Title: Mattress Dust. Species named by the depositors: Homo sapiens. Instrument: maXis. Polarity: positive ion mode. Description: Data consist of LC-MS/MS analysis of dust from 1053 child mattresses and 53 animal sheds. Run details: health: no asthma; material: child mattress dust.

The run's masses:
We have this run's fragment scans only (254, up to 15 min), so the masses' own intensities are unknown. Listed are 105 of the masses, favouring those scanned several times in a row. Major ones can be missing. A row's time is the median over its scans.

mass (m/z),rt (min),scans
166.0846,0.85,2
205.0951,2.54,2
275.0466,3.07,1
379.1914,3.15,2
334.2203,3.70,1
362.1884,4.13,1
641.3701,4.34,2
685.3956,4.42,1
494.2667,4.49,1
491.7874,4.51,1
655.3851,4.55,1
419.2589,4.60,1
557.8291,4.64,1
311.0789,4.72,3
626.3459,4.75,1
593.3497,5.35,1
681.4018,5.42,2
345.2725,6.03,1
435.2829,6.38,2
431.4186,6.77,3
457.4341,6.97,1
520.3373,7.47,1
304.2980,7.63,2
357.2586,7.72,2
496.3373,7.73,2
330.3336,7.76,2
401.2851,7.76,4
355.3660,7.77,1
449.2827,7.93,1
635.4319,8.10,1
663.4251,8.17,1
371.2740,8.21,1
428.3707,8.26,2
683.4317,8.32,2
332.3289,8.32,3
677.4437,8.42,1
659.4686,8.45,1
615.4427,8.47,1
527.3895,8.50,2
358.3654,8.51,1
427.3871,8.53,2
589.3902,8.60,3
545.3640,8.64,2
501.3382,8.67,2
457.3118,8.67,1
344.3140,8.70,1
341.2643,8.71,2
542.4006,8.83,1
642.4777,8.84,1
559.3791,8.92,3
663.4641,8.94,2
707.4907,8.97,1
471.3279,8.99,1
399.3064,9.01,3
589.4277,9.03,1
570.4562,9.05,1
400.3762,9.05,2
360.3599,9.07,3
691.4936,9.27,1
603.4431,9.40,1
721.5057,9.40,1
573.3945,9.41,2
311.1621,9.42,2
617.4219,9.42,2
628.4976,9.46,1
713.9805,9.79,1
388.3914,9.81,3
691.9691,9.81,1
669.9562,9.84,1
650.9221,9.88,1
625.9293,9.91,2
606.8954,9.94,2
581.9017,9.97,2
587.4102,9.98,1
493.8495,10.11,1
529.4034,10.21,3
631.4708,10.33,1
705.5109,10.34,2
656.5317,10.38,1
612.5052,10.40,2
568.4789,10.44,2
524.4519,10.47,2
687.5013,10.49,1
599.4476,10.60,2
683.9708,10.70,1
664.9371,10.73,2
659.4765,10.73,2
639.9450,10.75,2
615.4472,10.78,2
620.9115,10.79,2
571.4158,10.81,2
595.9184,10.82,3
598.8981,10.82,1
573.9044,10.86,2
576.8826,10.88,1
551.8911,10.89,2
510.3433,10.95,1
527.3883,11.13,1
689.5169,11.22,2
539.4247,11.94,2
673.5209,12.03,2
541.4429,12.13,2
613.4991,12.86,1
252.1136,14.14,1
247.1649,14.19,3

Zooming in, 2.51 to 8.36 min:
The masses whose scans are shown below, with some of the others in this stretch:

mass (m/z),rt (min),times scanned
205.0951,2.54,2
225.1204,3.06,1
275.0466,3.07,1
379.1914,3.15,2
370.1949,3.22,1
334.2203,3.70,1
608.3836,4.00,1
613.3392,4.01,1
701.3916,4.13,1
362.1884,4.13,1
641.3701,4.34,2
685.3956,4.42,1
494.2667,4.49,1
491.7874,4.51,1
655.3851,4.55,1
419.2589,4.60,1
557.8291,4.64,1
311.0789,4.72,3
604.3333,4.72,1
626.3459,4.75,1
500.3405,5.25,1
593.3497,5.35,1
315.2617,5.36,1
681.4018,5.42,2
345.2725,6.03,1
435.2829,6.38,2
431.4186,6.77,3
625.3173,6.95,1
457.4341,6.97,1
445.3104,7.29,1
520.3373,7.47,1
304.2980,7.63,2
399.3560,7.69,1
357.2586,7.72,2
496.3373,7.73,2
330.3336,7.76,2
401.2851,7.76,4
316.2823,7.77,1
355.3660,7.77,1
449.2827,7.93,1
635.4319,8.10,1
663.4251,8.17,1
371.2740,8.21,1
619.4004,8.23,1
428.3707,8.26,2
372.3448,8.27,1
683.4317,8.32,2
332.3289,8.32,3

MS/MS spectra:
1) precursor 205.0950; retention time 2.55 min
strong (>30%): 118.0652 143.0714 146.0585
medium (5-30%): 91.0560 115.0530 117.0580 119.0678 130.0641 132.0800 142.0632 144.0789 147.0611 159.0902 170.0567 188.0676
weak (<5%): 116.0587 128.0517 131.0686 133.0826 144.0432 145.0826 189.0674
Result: Likely Tryptophan, NC(Cc1c[nH]c2ccccc12)C(=O)O (C11H12N2O2, [M+H]+). (p = 0.72).
Peaks: 159.0902 C10H11N2+ tryptophan immonium | 146.0585 C9H8NO+ loss of C2H5NO | 144.0789 C10H10N+ loss of CH3NO2 | 142.0632 C10H8N+ loss of CH5NO2 | 132.0800 C9H10N+ (*Cc1c[nH]c2ccccc12) | 130.0641 C9H8N+ indolylmethyl (quinolinium) | 118.0652 C8H8N+ (*c1c[nH]c2ccccc12) | 115.0530 C9H7+ loss of C2H6N2O2 | 91.0560 C7H7+
Chance of each structure for C11H12N2O2 [M+H]+: Tryptophan, NC(Cc1c[nH]c2ccccc12)C(=O)O: 72% | something else: 28%

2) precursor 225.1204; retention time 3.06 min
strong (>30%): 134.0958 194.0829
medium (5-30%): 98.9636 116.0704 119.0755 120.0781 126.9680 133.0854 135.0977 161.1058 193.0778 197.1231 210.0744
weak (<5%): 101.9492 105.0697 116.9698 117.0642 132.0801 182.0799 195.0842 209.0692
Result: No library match. Formula: undetermined. Precursor loses CH2O2 + H2O to 161.1058. Low-mass fragments fit 116.0704 C5H10NO2+.

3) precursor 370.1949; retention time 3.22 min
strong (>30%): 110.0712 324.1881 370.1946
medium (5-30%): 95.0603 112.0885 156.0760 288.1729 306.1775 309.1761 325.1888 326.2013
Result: Ion C17H28N3O6+, likely [M+H]+ of C17H27N3O6; structure open. (p = 0.86).
Peaks: 370.1946 precursor | 324.1881 C16H26N3O4+ loss of CH2O2 | 288.1729 C16H22N3O2+ | 156.0760 C6H10N3O2+ | 110.0712 C5H8N3+ | 95.0603 C5H7N2+
Chance of each structure for C17H27N3O6 [M+H]+: O=C(O)CCCCCCCCC(O)C(=O)NC(Cc1cnc[nH]1)C(=O)O (in silico): 9% | O=C(O)CCCCCCCC(O)CC(=O)NC(Cc1cnc[nH]1)C(=O)O (in silico): 5% | something else: 86%

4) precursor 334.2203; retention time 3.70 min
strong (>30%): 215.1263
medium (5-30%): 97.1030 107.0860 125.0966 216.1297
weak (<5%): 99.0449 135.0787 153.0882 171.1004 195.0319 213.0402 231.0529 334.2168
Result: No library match. Ranked ion formulas (unconfirmed): C16H32NO6+ 0.31. Low-mass fragments fit 107.0860 C8H11+, 97.1030 C7H13+.

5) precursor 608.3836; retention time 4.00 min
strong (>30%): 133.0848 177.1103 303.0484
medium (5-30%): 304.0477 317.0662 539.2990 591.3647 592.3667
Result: Ion formula probably C26H58NO14+.

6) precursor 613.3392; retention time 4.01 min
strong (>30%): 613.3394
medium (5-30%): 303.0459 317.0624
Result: Likely HO-PEG13-OH, OCCOCCOCCOCCOCCOCCOCCOCCOCCOCCOCCOCCOCCO (C26H54O14, [M+Na]+). This ion alone may not settle the call. (p = 0.87)

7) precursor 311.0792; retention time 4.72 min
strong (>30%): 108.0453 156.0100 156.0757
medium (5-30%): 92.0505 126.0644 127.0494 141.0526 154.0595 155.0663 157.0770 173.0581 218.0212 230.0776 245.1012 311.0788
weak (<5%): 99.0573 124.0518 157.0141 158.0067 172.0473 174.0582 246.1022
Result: Likely Sulfadimethoxine, COc1cc(NS(=O)(=O)c2ccc(N)cc2)nc(OC)n1 (C12H14N4O4S, [M+H]+). (p = 0.78).
Peaks: 311.0788 precursor | 245.1012 C12H13N4O2+ loss of H2O2S | 156.0757 C6H10N3O2+ (*Nc1cc(OC)nc(OC)n1) | 154.0595 C6H8N3O2+ (*Nc1cc(OC)nc(OC)n1) | 127.0494 C5H7N2O2+ | 126.0644 C5H8N3O+ | 108.0453 C6H6NO+ | 92.0505 C6H6N+ (*c1ccc(N)cc1)
Chance of each structure for C12H14N4O4S [M+H]+: Sulfadimethoxine, COc1cc(NS(=O)(=O)c2ccc(N)cc2)nc(OC)n1: 78% | sulphamoprine, COc1cc(OC)nc(NS(=O)(=O)c2ccc(N)cc2)n1: 9% | Sulfadoxine, COc1ncnc(NS(=O)(=O)c2ccc(N)cc2)c1OC: 5% | something else: 8%

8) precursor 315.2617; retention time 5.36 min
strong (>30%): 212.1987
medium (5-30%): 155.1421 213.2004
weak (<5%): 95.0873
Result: [M+H]+ of C17H34N2O3; best candidate, uncertain: 2-[3-(decanoylamino)propyl-dimethylazaniumyl]acetate, CCCCCCCCCC(=O)NCCC[N+](C)(C)CC(=O)[O-]. (p = 0.54).
Peaks: 212.1987 C13H26NO+ | 155.1421 C10H19O+
Chance of each structure for C17H34N2O3 [M+H]+: 2-[3-(decanoylamino)propyl-dimethylazaniumyl]acetate, CCCCCCCCCC(=O)NCCC[N+](C)(C)CC(=O)[O-]: 54% | something else: 46%

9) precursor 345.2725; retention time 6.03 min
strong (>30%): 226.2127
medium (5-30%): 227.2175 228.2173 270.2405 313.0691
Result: Ion formula probably C18H37N2O4+. A better scan would help confirm this.

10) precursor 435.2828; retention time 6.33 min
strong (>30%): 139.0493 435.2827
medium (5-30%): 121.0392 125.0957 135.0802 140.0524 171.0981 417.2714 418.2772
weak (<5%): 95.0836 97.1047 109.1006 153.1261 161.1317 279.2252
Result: Ion C24H39N2O5+, likely [M+H]+ of C24H38N2O5; structure open. (p = 0.87).
Peaks: 435.2827 precursor | 417.2714 C24H37N2O4+ loss of H2O | 139.0493 C6H7N2O2+ | 135.0802 C9H11O+ | 125.0957 C8H13O+ | 121.0392 C6H5N2O+

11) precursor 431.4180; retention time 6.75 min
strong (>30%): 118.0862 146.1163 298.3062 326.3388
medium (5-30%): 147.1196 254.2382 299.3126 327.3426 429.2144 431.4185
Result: [M+H]+ of C25H54N2O3; probably CCCCCCCCCCCCCCCCN(CCO)CCCN(CCO)CCO or a near isomer. (p = 0.72).
Peaks: 431.4185 precursor | 326.3388 C21H44NO+ | 146.1163 C7H16NO2+ | 118.0862 C5H12NO2+

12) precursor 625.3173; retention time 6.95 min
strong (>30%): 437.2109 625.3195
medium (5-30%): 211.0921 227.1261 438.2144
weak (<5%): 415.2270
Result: Ion formula probably C30H50NaO12+.
Peaks: 625.3195 precursor | 437.2109 C21H34NaO8+ | 415.2270 C19H36NaO8+ | 211.0921 C9H16NaO4+

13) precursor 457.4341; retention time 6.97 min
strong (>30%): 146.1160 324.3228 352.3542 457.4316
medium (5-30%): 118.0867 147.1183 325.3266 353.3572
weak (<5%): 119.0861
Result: Tentatively CCCCCCCCC=CCCCCCCCCN(CCO)CCCN(CCO)CCO or a related isomer (C27H56N2O3, [M+H]+). (p = 0.65).
Peaks: 457.4316 precursor | 352.3542 C23H46NO+ | 324.3228 C21H42NO+ | 146.1160 C7H16NO2+ | 118.0867 C5H12NO2+

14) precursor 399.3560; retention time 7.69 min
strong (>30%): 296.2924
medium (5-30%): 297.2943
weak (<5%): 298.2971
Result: [M+H]+ of C23H46N2O3; probably pendecamaine, CCCCCCCCCCCCCCCC(=O)NCCC[N+](C)(C)CC(=O)[O-] or a near isomer. (p = 0.80).
Peaks: 296.2924 C19H38NO+

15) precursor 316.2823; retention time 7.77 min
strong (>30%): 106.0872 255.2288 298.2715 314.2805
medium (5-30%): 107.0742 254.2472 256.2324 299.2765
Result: Ion formula C18H38NO3+; adduct and structure open. (p = 1.00).
Peaks: 298.2715 C18H36NO2+ loss of H2O | 255.2288 C16H31O2+ loss of C2H7NO | 254.2472 C16H32NO+ loss of C2H6O2 | 106.0872 C4H12NO2+

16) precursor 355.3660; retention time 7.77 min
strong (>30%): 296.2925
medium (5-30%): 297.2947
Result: Ion formula C22H47N2O+; adduct and structure open. (p = 0.99).
Peaks: 296.2925 C19H38NO+ loss of C3H9N
Chance of each structure for C22H47N2O [M]+: 3-(hexadecanoylamino)propyl-trimethylazanium, CCCCCCCCCCCCCCCC(=O)NCCC[N+](C)(C)C: 26% | 2-[hexadecanoyl(methyl)amino]ethyl-trimethylazanium, CCCCCCCCCCCCCCCC(=O)N(C)CC[N+](C)(C)C: 4% | CCCCCCCCCCCCCCCNC(=O)CCC[N+](C)(C)C (in silico): 3% | something else: 67%

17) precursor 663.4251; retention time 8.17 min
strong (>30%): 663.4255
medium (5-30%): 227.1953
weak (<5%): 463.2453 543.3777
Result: Ion formula probably C32H64NaO12+. A better scan would help confirm this.

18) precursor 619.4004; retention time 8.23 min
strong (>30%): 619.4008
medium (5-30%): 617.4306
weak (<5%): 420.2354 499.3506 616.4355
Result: Ion formula probably C30H60NaO11+. A better scan would help confirm this.

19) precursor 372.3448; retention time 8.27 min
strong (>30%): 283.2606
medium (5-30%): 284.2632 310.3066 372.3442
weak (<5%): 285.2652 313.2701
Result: Ion formula probably C22H46NO3+. (p = 0.75).
Peaks: 372.3442 precursor | 310.3066 C20H40NO+ loss of C2H6O2 | 283.2606 C18H35O2+ loss of C4H11NO

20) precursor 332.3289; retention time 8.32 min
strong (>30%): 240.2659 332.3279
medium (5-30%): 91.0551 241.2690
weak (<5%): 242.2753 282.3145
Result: Tentatively dodecyl-[(4-ethylphenyl)methyl]-dimethylazanium, CCCCCCCCCCCC[N+](C)(C)Cc1ccc(CC)cc1 or a related isomer (C23H42N, [M]+). A better scan would help confirm this. (p = 0.53).
Peaks: 332.3279 precursor | 240.2659 C16H34N+ loss of C7H8 | 91.0551 C7H7+

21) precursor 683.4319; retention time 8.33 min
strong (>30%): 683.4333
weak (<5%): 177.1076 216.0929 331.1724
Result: Ion formula probably C37H63O11+. A better scan would help confirm this. (p = 0.79)

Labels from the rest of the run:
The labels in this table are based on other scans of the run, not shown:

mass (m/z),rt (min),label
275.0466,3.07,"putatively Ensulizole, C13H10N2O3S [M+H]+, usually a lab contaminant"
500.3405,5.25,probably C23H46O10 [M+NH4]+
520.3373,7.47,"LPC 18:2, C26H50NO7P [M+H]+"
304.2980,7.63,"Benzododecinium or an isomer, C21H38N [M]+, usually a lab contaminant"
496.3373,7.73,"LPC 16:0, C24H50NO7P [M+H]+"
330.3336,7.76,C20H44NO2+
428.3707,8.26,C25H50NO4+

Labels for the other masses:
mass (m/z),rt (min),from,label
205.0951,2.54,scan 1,"likely Tryptophan, C11H12N2O2 [M+H]+"
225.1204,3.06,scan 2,unknown
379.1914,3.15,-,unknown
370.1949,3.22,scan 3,probably C17H27N3O6 [M+H]+
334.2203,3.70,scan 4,unknown
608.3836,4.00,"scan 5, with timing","probably [M+NH4]+ of the molecule that gives 613.3392 (likely HO-PEG13-OH), usually a lab contaminant"
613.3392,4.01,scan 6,"likely HO-PEG13-OH, C26H54O14 [M+Na]+, usually a lab contaminant"
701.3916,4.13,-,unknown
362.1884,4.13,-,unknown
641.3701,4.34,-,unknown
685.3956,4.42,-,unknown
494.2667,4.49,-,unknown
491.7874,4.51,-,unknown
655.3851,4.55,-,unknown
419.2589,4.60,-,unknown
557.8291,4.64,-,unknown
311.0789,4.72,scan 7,"likely Sulfadimethoxine, C12H14N4O4S [M+H]+, often an added standard"
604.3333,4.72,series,"probably an ethoxylated polymer, one of a series with steps of C2H4O"
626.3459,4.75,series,"probably an ethoxylated polymer, one of a series with steps of C2H4O"
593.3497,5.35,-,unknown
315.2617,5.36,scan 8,"tentatively 2-[3-(decanoylamino)propyl-dimethylazaniumyl]acetate, C17H34N2O3 [M+H]+, usually a lab contaminant"
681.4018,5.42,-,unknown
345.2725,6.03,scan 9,tentatively C18H37N2O4+
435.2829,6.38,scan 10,probably C24H38N2O5 [M+H]+
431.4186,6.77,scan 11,"likely CCCCCCCCCCCCCCCCN(CCO)CCCN(CCO)CCO or an isomer, C25H54N2O3 [M+H]+"
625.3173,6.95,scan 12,tentatively C30H50NaO12+
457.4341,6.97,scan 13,"tentatively CCCCCCCCC=CCCCCCCCCN(CCO)CCCN(CCO)CCO or an isomer, C27H56N2O3 [M+H]+"
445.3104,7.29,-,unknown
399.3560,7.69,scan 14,"likely pendecamaine or an isomer, C23H46N2O3 [M+H]+, usually a lab contaminant"
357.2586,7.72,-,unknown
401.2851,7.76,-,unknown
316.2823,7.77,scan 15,C18H38NO3+
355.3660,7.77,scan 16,C22H47N2O+
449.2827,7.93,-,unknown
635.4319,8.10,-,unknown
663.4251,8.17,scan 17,tentatively C32H64NaO12+
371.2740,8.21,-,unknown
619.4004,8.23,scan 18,tentatively C30H60NaO11+
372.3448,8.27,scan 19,tentatively C22H46NO3+
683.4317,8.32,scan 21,tentatively C37H63O11+
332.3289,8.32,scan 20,"tentatively dodecyl-[(4-ethylphenyl)methyl]-dimethylazanium or an isomer, C23H42N [M]+, usually a lab contaminant"

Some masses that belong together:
- At 4.01 min, 2 masses probably come from one molecule, likely HO-PEG13-OH (C26H54O14), usually a lab contaminant: 613.3392 [M+Na]+ and 608.3836 [M+NH4]+.